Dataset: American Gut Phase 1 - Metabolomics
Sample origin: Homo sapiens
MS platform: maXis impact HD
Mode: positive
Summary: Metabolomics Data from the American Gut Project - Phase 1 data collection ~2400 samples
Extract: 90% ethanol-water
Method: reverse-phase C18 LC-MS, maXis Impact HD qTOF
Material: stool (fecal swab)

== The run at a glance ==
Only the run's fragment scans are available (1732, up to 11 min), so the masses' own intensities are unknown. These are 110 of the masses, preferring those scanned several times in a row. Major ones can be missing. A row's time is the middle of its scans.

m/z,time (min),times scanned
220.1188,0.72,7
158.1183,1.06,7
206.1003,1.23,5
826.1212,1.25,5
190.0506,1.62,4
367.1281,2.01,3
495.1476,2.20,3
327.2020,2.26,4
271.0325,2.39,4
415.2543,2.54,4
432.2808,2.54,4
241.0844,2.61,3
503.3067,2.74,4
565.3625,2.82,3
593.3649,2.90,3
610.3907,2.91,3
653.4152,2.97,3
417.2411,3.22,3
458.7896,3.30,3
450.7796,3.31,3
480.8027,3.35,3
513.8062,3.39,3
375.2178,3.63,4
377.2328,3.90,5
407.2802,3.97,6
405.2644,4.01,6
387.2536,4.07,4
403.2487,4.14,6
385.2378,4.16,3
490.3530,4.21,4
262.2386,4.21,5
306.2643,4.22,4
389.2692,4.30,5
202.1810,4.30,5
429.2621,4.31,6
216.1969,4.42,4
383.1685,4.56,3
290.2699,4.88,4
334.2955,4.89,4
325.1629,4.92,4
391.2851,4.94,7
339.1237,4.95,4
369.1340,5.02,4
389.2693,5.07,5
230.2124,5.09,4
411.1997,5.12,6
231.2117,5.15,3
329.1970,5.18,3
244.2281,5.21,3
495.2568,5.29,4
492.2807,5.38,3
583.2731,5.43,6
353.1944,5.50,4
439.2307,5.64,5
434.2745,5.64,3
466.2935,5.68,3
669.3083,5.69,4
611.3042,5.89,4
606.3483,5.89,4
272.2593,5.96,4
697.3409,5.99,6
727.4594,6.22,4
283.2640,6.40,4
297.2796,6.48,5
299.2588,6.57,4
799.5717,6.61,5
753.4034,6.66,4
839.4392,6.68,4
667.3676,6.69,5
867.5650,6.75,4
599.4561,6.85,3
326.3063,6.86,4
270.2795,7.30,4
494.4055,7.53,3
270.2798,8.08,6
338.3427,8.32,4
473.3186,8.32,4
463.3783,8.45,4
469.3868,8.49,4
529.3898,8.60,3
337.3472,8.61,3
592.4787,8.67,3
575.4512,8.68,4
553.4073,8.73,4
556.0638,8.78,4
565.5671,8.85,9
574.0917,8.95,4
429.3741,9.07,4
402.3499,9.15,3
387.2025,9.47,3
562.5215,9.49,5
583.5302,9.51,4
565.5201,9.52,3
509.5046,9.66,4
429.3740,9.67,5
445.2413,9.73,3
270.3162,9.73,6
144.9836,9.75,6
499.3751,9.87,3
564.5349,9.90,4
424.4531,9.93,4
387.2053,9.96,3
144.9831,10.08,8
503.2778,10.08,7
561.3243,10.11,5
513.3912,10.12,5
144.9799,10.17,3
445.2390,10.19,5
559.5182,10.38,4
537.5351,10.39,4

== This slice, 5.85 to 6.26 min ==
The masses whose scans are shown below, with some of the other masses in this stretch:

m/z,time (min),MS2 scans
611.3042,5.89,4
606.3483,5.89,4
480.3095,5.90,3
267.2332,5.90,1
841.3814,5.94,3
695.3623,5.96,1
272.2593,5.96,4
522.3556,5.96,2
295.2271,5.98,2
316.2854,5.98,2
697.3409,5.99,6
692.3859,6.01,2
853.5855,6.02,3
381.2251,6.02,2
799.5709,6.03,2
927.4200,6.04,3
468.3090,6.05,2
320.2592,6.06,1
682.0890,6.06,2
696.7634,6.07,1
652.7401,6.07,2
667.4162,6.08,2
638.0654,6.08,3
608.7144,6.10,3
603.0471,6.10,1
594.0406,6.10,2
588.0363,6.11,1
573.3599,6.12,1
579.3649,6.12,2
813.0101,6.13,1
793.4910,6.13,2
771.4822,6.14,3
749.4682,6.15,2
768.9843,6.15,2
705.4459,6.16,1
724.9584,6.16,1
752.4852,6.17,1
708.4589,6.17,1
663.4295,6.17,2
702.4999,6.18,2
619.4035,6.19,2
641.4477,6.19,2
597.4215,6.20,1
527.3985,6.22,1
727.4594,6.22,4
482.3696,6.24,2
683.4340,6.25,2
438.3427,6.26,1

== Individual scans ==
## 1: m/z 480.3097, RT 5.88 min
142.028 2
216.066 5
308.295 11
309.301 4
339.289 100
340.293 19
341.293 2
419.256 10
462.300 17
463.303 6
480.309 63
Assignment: LPE 18:1, C23H46NO7P, [M+H]+; lysophosphatidylethanolamine by its class-specific fragments.
Peak assignments: 480.309 C23H47NO7P+ (precursor) | 462.300 C23H45NO6P+ (loss of H2O) | 419.256 C21H40O6P+ (loss of C2H7NO) | 339.289 C21H39O3+ | 308.295 C20H38NO+

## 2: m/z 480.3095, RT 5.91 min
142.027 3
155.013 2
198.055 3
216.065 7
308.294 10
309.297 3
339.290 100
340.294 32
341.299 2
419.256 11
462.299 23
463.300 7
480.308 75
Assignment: LPE 18:1, C23H46NO7P, [M+H]+; lysophosphatidylethanolamine by its class-specific fragments.
Peak assignments: 480.308 C23H47NO7P+ (precursor) | 462.299 C23H45NO6P+ (loss of H2O) | 419.256 C21H40O6P+ (loss of C2H7NO) | 339.290 C21H39O3+ | 216.065 C5H15NO6P+

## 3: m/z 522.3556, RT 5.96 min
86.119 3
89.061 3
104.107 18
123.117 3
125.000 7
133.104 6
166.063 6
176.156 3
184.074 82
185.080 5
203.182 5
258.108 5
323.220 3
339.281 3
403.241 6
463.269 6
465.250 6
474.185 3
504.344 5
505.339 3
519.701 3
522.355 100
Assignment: [M+H]+ of LPC 18:1, C26H52NO7P (rule-based lipid annotation).
Peak assignments: 522.355 C26H53NO7P+ (precursor) | 504.344 C26H51NO6P+ (loss of H2O) | 184.074 C5H15NO4P+ | 166.063 C5H13NO3P+ | 125.000 C2H6O4P+ | 104.107 C5H14NO+

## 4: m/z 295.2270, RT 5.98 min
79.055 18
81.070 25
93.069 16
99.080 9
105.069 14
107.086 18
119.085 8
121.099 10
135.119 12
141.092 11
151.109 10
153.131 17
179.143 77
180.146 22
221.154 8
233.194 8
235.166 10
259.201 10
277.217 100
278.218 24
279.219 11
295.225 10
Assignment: Likely formula C18H30O3 ([M+H]+, ion C18H31O3+). (p = 0.91).
Peak assignments: 295.225 C18H31O3+ (precursor) | 277.217 C18H29O2+ (loss of H2O) | 221.154 C14H21O2+ (loss of C4H10O) | 179.143 C12H19O+ | 141.092 C8H13O2+ | 107.086 C8H11+ | 105.069 C8H9+ | 99.080 C6H11O+ | 81.070 C6H9+ | 79.055 C6H7+

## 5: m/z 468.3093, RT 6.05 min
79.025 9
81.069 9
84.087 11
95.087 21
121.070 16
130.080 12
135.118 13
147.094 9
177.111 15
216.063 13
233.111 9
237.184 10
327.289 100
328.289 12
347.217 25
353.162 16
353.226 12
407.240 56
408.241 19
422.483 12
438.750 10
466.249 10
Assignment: LPE 17:0, C22H46NO7P, [M+H]+; lysophosphatidylethanolamine by its class-specific fragments. Branching and the place of the chain on the backbone are not determined.
Peak assignments: 353.226 C20H34O3P+ | 327.289 C20H39O3+ | 135.118 C10H15+ | 95.087 C7H11+ | 81.069 C6H9+

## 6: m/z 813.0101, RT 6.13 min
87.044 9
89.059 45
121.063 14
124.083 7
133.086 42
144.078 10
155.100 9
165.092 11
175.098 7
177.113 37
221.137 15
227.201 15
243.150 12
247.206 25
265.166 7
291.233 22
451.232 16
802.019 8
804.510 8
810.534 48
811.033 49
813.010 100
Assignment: By mass alone: 165.092 C10H13O2+, 89.059 C4H9O2+, 87.044 C4H7O2+. Often a marker: 89.059 (polyethylene glycol unit); isomers are possible.

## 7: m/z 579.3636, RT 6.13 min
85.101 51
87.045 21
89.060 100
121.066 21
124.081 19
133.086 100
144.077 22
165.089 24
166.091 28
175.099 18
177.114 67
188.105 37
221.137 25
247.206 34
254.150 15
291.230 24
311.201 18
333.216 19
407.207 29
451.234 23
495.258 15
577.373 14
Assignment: By mass alone: 89.060 C4H9O2+, 87.045 C4H7O2+, 85.101 C6H13+. Often a marker: 89.060 (polyethylene glycol unit); isomers are possible.

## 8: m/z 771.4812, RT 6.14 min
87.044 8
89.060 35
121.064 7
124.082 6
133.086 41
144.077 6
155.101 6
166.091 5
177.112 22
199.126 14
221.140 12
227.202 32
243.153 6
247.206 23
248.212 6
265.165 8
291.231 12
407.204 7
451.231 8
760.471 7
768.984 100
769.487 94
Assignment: By mass alone: 144.077 C5H10N3O2+, 89.060 C4H9O2+, 87.044 C4H7O2+. Often a marker: 89.060 (polyethylene glycol unit); isomers are possible.

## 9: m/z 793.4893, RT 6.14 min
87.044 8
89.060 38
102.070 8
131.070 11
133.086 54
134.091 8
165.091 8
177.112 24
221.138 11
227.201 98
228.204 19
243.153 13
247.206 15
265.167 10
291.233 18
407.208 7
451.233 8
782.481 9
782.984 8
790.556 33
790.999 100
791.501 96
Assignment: By mass alone: 89.060 C4H9O2+, 87.044 C4H7O2+. Often a marker: 89.060 (polyethylene glycol unit); isomers are possible.

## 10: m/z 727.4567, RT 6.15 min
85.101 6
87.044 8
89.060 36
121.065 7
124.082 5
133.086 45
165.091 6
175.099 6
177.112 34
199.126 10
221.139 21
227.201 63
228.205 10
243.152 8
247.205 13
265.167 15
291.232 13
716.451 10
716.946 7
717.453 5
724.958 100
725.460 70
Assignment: By mass alone: 89.060 C4H9O2+, 87.044 C4H7O2+, 85.101 C6H13+. Often a marker: 89.060 (polyethylene glycol unit); isomers are possible.

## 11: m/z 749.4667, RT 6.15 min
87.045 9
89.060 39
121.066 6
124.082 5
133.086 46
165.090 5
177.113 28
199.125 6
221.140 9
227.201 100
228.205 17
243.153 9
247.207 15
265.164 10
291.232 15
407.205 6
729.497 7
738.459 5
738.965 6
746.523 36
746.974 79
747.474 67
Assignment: By mass alone: 133.086 C6H13O3+, 121.066 C8H9O+, 89.060 C4H9O2+, 87.045 C4H7O2+. Often a marker: 133.086 (polyethylene glycol unit), 89.060 (polyethylene glycol unit); isomers are possible.

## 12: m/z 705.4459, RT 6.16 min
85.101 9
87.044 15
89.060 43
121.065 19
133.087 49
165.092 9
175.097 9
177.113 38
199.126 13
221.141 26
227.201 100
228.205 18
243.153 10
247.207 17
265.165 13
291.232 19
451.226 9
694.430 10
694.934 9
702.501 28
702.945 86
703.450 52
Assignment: By mass alone: 165.092 C10H13O2+, 133.087 C6H13O3+, 89.060 C4H9O2+, 87.044 C4H7O2+, 85.101 C6H13+. Often a marker: 133.087 (polyethylene glycol unit), 89.060 (polyethylene glycol unit); isomers are possible.

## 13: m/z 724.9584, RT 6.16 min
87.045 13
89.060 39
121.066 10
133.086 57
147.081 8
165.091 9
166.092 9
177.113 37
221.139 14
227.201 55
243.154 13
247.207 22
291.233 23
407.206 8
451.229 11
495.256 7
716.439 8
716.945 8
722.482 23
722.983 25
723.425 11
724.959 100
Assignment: By mass alone: 121.066 C8H9O+, 89.060 C4H9O2+, 87.045 C4H7O2+. Often a marker: 89.060 (polyethylene glycol unit); isomers are possible.

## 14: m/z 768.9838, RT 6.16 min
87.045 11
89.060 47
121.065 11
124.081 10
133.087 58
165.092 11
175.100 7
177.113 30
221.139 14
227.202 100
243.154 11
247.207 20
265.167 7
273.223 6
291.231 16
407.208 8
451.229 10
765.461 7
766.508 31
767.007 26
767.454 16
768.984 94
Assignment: By mass alone: 133.087 C6H13O3+, 121.065 C8H9O+, 89.060 C4H9O2+, 87.045 C4H7O2+. Often a marker: 133.087 (polyethylene glycol unit), 89.060 (polyethylene glycol unit); isomers are possible.

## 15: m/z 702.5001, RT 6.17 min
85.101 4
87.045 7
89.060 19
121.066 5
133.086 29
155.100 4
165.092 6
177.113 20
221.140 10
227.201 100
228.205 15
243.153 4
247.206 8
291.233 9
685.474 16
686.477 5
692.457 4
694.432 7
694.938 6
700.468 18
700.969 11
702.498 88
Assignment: Likely formula C34H68O13 ([M+NH4]+, ion C34H72NO13+). (p = 0.93).
Peak assignments: 702.498 C34H72NO13+ (precursor) | 685.474 C34H69O13+ (loss of NH3) | 291.233 C19H31O2+ | 247.206 C17H27O+ | 227.201 C14H27O2+ | 221.140 C10H21O5+ | 177.113 C8H17O4+ | 165.092 C10H13O2+ | 133.086 C6H13O3+ | 121.066 C8H9O+ | 89.060 C4H9O2+ | 87.045 C4H7O2+ | 85.101 C6H13+
Candidates for C34H68O13 [M+NH4]+, with the chance of each: CCCCCCCCCCCC(=O)OCCOCCOCCOCCOCCOCCOCCOCCOCCOCCOCCO (0.44) | none of these (0.56)

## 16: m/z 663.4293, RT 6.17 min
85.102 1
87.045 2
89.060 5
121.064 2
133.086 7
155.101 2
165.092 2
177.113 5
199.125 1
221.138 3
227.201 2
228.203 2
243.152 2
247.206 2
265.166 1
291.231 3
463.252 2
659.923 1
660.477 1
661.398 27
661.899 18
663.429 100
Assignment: Ion formula probably C32H64NaO12+.

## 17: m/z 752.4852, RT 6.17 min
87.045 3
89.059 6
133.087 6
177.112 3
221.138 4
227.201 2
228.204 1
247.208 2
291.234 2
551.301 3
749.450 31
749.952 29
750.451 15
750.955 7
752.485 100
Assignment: By mass alone: 133.087 C6H13O3+, 89.059 C4H9O2+, 87.045 C4H7O2+. Often a marker: 133.087 (polyethylene glycol unit), 89.059 (polyethylene glycol unit); isomers are possible.

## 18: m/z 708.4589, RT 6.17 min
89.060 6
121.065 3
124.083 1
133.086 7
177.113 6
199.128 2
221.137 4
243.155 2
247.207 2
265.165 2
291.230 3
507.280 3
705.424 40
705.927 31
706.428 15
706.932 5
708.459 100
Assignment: By mass alone: 121.065 C8H9O+, 89.060 C4H9O2+. Often a marker: 89.060 (polyethylene glycol unit); isomers are possible.

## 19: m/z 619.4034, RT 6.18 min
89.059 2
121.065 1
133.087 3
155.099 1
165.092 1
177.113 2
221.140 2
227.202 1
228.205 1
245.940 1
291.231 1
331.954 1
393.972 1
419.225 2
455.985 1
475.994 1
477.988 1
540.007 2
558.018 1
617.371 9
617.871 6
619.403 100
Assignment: Ion formula probably C30H60NaO11+.

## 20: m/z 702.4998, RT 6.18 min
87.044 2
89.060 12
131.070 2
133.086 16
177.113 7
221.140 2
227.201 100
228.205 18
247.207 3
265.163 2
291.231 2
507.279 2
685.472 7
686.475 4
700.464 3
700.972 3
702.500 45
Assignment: Likely formula C34H68O13 ([M+NH4]+, ion C34H72NO13+). (p = 0.93).
Peak assignments: 702.500 C34H72NO13+ (precursor) | 685.472 C34H69O13+ (loss of NH3) | 227.201 C14H27O2+ | 177.113 C8H17O4+ | 133.086 C6H13O3+ | 89.060 C4H9O2+
Candidates for C34H68O13 [M+NH4]+, with the chance of each: CCCCCCCCCCCC(=O)OCCOCCOCCOCCOCCOCCOCCOCCOCCOCCOCCO (0.44) | none of these (0.56)

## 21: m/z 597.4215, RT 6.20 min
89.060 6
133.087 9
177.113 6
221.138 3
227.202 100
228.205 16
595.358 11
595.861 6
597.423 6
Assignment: Tentatively CCCCCCCCCCCC(=O)OCCOCCOCCOCCOCCOCCOCCOCCOCCO or a related isomer (C30H60O11, [M+H]+). (p = 0.70).
Peak assignments: 597.423 C30H61O11+ (precursor) | 227.202 C14H27O2+ | 177.113 C8H17O4+ | 133.087 C6H13O3+ | 89.060 C4H9O2+

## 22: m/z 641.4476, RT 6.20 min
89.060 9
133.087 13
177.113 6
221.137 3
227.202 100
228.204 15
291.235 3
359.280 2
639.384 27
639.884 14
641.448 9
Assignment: [M+H]+ of C32H64O12; probably CCCCCCCCCCCC(=O)OCCOCCOCCOCCOCCOCCOCCOCCOCCOCCO or a near isomer. (p = 0.76). Likely class: Fatty Acyls.
Peak assignments: 641.448 C32H65O12+ (precursor) | 227.202 C14H27O2+ | 177.113 C8H17O4+ | 133.087 C6H13O3+ | 89.060 C4H9O2+

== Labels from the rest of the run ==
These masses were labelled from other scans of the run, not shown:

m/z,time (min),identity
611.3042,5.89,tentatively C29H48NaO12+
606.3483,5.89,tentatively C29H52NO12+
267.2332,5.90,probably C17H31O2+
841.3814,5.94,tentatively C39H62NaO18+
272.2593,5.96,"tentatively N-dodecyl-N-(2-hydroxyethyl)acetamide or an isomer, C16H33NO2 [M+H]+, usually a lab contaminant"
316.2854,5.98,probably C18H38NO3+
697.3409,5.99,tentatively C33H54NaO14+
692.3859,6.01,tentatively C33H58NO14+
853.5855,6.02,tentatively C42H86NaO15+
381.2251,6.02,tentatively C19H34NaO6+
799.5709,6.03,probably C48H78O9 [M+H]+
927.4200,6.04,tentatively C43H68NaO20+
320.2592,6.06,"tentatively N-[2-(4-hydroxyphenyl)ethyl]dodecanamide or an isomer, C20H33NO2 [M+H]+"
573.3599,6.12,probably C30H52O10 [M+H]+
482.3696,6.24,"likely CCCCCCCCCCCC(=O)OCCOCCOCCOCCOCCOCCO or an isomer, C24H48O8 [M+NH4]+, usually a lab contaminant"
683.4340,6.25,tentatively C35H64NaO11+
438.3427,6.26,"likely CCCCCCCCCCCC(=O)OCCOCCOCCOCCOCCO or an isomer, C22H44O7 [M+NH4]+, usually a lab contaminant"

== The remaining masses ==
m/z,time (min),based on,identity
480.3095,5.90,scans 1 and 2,"LPE 18:1, C23H46NO7P [M+H]+"
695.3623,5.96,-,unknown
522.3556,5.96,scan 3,"LPC 18:1, C26H52NO7P [M+H]+"
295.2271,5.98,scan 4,probably C18H30O3 [M+H]+
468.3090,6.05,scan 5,"LPE 17:0, C22H46NO7P [M+H]+"
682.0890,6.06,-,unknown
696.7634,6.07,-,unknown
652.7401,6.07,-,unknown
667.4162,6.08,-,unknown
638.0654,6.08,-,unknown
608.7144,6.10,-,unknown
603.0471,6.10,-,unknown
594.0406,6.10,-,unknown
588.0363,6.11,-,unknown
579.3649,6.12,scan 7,unknown
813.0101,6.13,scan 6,unknown
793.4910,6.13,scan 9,unknown
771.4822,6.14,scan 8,unknown
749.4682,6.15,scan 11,unknown
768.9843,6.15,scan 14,unknown
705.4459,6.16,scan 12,unknown
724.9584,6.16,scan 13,unknown
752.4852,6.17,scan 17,unknown
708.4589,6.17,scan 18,unknown
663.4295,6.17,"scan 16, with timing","probably [M+Na]+ of the molecule that gives 641.4477 (C32H64O12), usually a lab contaminant"
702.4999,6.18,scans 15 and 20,probably C34H68O13 [M+NH4]+
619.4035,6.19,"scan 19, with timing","probably [M+Na]+ of the molecule that gives 597.4215 (tentatively CCCCCCCCCCCC(=O)OCCOCCOCCOCCOCCOCCOCCOCCOCCO or an isomer), usually a lab contaminant"
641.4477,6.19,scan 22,"likely CCCCCCCCCCCC(=O)OCCOCCOCCOCCOCCOCCOCCOCCOCCOCCO or an isomer, C32H64O12 [M+H]+, usually a lab contaminant"
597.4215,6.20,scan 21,"tentatively CCCCCCCCCCCC(=O)OCCOCCOCCOCCOCCOCCOCCOCCOCCO or an isomer, C30H60O11 [M+H]+, usually a lab contaminant"
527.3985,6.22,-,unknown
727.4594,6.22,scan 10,unknown

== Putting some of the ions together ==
- At 6.19 min, 2 masses probably come from one molecule, likely CCCCCCCCCCCC(=O)OCCOCCOCCOCCOCCOCCOCCOCCOCCOCCO or an isomer (C32H64O12), usually a lab contaminant: 641.4477 [M+H]+ and 663.4295 [M+Na]+.
- At 6.20 min, 2 masses probably come from one molecule, tentatively CCCCCCCCCCCC(=O)OCCOCCOCCOCCOCCOCCOCCOCCOCCO or an isomer (C30H60O11), usually a lab contaminant: 597.4215 [M+H]+ and 619.4035 [M+Na]+.